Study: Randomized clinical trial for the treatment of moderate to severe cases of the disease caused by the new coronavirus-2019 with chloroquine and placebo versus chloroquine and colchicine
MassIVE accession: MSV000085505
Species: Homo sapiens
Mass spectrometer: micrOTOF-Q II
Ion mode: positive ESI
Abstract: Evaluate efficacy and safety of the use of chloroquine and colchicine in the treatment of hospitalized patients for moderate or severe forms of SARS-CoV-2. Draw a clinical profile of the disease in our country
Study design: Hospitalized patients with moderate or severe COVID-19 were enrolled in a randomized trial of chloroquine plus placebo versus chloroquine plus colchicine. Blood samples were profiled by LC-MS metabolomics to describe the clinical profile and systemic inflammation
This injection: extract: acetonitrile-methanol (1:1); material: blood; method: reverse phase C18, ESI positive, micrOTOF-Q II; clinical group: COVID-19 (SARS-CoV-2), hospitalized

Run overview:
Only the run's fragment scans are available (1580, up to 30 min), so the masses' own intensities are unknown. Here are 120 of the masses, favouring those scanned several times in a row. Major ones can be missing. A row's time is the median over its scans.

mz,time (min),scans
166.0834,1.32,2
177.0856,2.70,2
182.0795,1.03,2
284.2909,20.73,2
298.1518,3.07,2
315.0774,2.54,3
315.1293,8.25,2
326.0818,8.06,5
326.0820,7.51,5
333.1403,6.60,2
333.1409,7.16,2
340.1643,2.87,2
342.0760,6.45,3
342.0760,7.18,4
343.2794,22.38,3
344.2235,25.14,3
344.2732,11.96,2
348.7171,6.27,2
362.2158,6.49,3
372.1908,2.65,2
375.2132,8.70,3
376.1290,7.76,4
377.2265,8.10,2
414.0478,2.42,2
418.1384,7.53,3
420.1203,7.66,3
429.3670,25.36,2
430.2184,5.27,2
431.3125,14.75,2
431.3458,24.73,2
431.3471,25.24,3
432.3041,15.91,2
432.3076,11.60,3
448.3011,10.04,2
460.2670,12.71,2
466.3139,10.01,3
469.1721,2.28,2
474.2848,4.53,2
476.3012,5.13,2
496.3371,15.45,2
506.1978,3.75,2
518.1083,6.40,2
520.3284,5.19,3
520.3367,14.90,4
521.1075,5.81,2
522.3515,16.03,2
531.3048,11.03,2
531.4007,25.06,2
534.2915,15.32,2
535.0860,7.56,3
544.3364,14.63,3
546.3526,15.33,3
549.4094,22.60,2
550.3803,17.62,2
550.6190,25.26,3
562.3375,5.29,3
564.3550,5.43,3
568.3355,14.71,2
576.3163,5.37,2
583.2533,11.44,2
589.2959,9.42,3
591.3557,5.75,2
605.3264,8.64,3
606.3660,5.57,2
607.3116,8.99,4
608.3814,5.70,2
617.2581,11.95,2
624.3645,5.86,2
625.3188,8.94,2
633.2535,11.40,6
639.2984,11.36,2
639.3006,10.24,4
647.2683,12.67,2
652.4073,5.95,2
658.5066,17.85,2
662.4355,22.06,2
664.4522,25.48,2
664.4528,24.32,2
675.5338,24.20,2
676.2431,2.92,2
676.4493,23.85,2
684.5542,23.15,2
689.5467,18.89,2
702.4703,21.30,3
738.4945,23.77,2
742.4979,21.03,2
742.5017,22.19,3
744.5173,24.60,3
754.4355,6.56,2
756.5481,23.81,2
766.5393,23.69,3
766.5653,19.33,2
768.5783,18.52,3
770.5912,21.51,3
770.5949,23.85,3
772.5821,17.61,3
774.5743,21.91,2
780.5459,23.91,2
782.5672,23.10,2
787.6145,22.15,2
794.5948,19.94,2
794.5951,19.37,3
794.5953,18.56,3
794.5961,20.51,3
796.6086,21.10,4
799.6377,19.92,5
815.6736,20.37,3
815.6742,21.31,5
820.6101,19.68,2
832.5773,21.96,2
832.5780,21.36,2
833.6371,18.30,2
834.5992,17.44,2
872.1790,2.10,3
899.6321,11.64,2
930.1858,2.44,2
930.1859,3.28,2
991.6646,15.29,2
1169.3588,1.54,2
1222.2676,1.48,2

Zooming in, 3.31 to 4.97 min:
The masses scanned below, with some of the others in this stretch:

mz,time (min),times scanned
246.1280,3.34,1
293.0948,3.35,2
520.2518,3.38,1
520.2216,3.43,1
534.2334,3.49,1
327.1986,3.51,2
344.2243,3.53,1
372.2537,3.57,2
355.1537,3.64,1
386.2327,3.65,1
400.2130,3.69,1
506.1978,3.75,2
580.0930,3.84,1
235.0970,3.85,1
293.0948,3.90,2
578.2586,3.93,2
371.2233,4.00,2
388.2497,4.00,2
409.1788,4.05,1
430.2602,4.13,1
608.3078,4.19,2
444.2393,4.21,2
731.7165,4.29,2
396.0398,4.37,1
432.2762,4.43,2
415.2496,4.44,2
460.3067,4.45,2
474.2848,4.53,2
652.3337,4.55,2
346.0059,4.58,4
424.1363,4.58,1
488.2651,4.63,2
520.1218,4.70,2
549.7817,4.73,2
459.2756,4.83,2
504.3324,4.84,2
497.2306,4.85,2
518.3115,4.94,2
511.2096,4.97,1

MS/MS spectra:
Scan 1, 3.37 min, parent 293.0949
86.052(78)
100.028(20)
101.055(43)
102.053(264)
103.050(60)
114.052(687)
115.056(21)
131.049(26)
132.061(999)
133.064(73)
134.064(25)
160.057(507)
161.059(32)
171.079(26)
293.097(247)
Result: Best ion formula, uncertain: C10H17N2O8+. This scan alone may not settle the call.

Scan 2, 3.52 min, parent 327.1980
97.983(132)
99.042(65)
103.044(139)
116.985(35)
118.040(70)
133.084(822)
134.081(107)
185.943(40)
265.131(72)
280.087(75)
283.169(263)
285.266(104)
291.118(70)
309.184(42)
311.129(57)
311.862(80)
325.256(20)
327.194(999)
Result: By mass alone: 134.081 C5H12NO3+. Ranked ion formulas (unconfirmed): C18H31O3S+, score 0.34.

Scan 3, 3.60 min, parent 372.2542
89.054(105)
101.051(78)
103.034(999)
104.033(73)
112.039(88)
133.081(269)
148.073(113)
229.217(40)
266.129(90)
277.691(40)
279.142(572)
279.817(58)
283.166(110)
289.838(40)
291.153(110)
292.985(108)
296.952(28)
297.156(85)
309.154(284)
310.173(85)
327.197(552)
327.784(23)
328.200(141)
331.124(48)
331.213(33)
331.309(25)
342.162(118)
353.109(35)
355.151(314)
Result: Precursor loses C2H7N to 327.197. By mass alone: 104.033 C3H6NO3+.

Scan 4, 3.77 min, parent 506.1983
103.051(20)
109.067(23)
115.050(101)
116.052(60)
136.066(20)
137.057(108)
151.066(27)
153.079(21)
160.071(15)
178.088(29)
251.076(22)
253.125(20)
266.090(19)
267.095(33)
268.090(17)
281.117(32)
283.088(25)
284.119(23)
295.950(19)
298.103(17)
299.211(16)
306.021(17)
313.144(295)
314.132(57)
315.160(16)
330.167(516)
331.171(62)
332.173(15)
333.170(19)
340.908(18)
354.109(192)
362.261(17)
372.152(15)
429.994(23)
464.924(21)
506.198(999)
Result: Precursor loses C6H8O6 to 330.167. Ion C25H32NO10+, likely [M+H]+ of C25H31NO10; structure open. This scan alone may not settle the call. Estimated probability 0.83.

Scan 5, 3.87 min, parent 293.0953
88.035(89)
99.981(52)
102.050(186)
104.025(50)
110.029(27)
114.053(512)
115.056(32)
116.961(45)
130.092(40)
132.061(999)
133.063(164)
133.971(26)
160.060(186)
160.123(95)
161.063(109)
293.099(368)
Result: The ion is C10H17N2O8+. This scan alone may not settle the call. Much of the strong signal is not assigned to this ion.

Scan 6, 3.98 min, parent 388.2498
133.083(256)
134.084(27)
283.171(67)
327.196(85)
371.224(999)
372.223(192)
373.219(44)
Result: Precursor loses NH3 to 371.224. [M+NH4]+ of C16H34O9, probably Octaethylene glycol, OCCOCCOCCOCCOCCOCCOCCOCCO. Estimated probability 0.80. Likely class: Organooxygen compounds. This scan alone may not settle the call.
Candidates for C16H34O9 [M+NH4]+, with the chance of each:
  Octaethylene glycol, OCCOCCOCCOCCOCCOCCOCCOCCO 0.80
  not listed 0.20

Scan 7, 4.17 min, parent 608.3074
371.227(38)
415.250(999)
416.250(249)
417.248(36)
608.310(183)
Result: Fragment formulas: 416.250 C17H38NO10+, 415.250 C18H39O10+. The ion is C24H50NO16+. Estimated probability 0.95.

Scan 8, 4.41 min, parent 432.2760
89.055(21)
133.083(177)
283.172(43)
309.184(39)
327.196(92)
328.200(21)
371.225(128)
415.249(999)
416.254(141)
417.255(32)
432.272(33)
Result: Precursor loses NH3 to 415.249. [M+NH4]+ of C18H38O10; best candidate, uncertain: Nonaethylene glycol, OCCOCCOCCOCCOCCOCCOCCOCCOCCO. This scan alone may not settle the call. Estimated probability 0.61.
Candidates for C18H38O10 [M+NH4]+, with the chance of each:
  Nonaethylene glycol, OCCOCCOCCOCCOCCOCCOCCOCCOCCO 0.61
  not listed 0.39

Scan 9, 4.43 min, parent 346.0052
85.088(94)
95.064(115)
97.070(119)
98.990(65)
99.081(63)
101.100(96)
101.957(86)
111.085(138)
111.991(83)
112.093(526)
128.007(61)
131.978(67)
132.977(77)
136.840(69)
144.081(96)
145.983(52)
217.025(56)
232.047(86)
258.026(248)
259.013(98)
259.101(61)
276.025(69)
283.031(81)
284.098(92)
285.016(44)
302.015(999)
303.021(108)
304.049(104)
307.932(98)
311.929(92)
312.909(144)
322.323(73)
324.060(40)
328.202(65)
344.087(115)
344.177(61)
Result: Precursor loses CO2 to 302.015. By mass alone: 144.081 C10H10N+.

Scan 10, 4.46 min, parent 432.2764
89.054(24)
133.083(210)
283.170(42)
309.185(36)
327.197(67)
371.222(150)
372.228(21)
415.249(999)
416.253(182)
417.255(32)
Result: Precursor loses NH3 to 415.249. [M+NH4]+ of C18H38O10; best candidate, uncertain: Nonaethylene glycol, OCCOCCOCCOCCOCCOCCOCCOCCOCCO. Estimated probability 0.65.
Candidates for C18H38O10 [M+NH4]+, with the chance of each:
  Nonaethylene glycol, OCCOCCOCCOCCOCCOCCOCCOCCOCCO 0.65
  not listed 0.35

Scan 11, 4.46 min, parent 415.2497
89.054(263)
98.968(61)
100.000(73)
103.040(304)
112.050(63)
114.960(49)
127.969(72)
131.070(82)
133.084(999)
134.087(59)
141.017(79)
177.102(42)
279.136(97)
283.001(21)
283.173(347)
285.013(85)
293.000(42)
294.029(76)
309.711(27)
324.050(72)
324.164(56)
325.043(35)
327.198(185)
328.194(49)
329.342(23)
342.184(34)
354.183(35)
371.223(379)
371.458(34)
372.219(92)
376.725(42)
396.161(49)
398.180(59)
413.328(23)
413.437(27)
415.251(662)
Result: Appears at about the same time as scan 8, and the two masses fit one molecule, C18H38O10, as [M+NH4]+ there and [M+H]+ here. That would make the ion C18H39O10+.

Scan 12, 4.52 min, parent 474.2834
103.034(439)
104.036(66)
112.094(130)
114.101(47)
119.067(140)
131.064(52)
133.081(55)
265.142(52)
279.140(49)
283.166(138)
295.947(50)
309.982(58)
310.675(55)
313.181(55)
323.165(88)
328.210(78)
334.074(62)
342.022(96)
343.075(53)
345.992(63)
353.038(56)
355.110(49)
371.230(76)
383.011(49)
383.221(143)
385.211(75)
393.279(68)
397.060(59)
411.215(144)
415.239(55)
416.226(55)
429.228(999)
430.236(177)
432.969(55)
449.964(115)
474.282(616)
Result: Precursor loses C2H7N to 429.228, C3H9NO2 to 383.221.

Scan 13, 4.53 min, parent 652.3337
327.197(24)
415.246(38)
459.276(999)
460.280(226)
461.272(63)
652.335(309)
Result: Best ion formula, uncertain: C26H54NO17+. Estimated probability 0.70.
Candidates for C26H50O17 [M+NH4]+, with the chance of each:
  O=C(O)C1OC(OCCOCCOCCOCCOCCOCCOCCOCCOCCOCCO)C(O)C(O)C1O (in silico) 0.20
  not listed 0.80

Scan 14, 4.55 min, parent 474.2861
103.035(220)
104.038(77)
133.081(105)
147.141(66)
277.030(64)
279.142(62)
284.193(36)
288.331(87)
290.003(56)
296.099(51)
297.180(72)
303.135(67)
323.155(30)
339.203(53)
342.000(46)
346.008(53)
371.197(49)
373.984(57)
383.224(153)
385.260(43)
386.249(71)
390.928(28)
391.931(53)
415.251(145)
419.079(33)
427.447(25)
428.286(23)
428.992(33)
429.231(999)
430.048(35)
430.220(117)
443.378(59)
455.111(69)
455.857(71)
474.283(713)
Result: Precursor loses C2H7N to 429.231, C3H9NO2 to 383.224.

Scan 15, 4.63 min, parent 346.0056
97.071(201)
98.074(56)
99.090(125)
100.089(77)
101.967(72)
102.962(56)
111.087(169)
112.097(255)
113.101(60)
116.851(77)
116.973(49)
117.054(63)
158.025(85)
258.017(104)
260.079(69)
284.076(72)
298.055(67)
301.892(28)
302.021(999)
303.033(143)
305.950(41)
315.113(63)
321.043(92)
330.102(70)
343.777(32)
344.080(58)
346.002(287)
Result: By mass alone: 117.054 C5H9O3+, 99.090 C5H11N2+.

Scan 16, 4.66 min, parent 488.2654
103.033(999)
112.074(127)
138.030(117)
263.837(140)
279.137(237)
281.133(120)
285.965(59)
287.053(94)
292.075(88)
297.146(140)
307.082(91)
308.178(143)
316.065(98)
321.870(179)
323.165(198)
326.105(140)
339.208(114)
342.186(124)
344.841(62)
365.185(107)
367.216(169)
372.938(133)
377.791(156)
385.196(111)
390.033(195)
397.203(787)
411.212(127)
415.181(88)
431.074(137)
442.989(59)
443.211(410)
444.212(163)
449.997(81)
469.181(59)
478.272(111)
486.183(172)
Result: Precursor loses C2H7N to 443.211, C3H9NO2 to 397.203.

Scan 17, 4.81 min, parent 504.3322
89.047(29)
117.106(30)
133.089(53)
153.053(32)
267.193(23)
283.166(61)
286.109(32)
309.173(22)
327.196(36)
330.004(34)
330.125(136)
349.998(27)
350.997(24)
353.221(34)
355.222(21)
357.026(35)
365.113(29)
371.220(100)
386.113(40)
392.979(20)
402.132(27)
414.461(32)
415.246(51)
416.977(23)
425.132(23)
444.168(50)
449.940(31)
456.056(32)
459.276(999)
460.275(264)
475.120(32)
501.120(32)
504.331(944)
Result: Precursor loses C2H7N to 459.276. Ranked ion formulas (unconfirmed): C26H50NO6S+, score 0.11.

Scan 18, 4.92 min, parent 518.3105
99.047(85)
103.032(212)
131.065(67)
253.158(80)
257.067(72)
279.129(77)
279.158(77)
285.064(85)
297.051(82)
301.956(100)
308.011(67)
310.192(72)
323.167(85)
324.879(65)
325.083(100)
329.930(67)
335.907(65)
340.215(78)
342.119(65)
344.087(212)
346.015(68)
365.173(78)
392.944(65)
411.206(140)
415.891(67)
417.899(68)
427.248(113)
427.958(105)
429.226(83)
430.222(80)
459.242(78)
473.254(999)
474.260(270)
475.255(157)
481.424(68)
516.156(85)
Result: Precursor loses C2H7N to 473.254, C3H9NO2 to 427.248.

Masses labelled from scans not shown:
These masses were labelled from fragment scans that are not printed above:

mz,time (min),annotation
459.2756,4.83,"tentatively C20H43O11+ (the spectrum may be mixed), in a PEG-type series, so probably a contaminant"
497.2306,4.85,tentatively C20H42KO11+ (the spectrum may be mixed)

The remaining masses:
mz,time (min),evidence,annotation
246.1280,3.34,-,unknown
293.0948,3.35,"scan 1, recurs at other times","tentatively C10H17N2O8+ (perhaps background, or a peak's tail)"
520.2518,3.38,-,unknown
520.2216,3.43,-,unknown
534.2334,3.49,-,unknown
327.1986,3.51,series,"probably a PEG-type polymer or detergent, in a series with steps of C2H4O"
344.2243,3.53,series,"probably a PEG-type polymer or detergent, in a series with steps of C2H4O"
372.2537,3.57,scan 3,unknown
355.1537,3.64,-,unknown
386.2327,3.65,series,"probably a PEG-type polymer or detergent, in a series with steps of C2H4O"
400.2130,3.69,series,"probably a PEG-type polymer or detergent, in a series with steps of C2H4O"
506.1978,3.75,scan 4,probably C25H31NO10 [M+H]+
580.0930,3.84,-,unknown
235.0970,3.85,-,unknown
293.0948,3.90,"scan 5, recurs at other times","probably C10H17N2O8+ (the spectrum may be mixed) (perhaps background, or a peak's tail)"
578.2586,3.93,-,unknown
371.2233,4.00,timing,"probably [M+H]+ of the molecule that gives 388.2497 (likely Octaethylene glycol), usually a lab contaminant"
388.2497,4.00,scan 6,"likely Octaethylene glycol, C16H34O9 [M+NH4]+, usually a lab contaminant"
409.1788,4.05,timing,"probably [M+K]+ of the molecule that gives 388.2497 (likely Octaethylene glycol), usually a lab contaminant"
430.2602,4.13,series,"probably a PEG-type polymer or detergent, in a series with steps of C2H4O"
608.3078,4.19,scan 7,C24H50NO16+
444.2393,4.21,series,"probably a PEG-type polymer or detergent, in a series with steps of C2H4O"
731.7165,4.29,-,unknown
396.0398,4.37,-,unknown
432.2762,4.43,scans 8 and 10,"tentatively Nonaethylene glycol, C18H38O10 [M+NH4]+, usually a lab contaminant"
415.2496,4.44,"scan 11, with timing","probably [M+H]+ of the molecule that gives 432.2762 (tentatively Nonaethylene glycol), usually a lab contaminant"
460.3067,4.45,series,"probably a PEG-type polymer or detergent, in a series with steps of C2H4O"
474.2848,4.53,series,"probably a PEG-type polymer or detergent, in a series with steps of C2H4O"
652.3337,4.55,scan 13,tentatively C26H54NO17+
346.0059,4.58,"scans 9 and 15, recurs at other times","unknown (perhaps background, or a peak's tail)"
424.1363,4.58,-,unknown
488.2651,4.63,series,"probably a PEG-type polymer or detergent, in a series with steps of C2H4O"
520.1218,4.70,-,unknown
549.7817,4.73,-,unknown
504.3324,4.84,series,"probably a PEG-type polymer or detergent, in a series with steps of C2H4O"
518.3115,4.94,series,"probably a PEG-type polymer or detergent, in a series with steps of C2H4O"
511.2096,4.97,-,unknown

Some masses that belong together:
- At 4.00 min, 3 masses probably come from one molecule, likely Octaethylene glycol (C16H34O9), usually a lab contaminant: 388.2497 [M+NH4]+, 371.2233 [M+H]+ and 409.1788 [M+K]+.
- At 4.43 min, 2 masses probably come from one molecule, tentatively Nonaethylene glycol (C18H38O10), usually a lab contaminant: 432.2762 [M+NH4]+ and 415.2496 [M+H]+.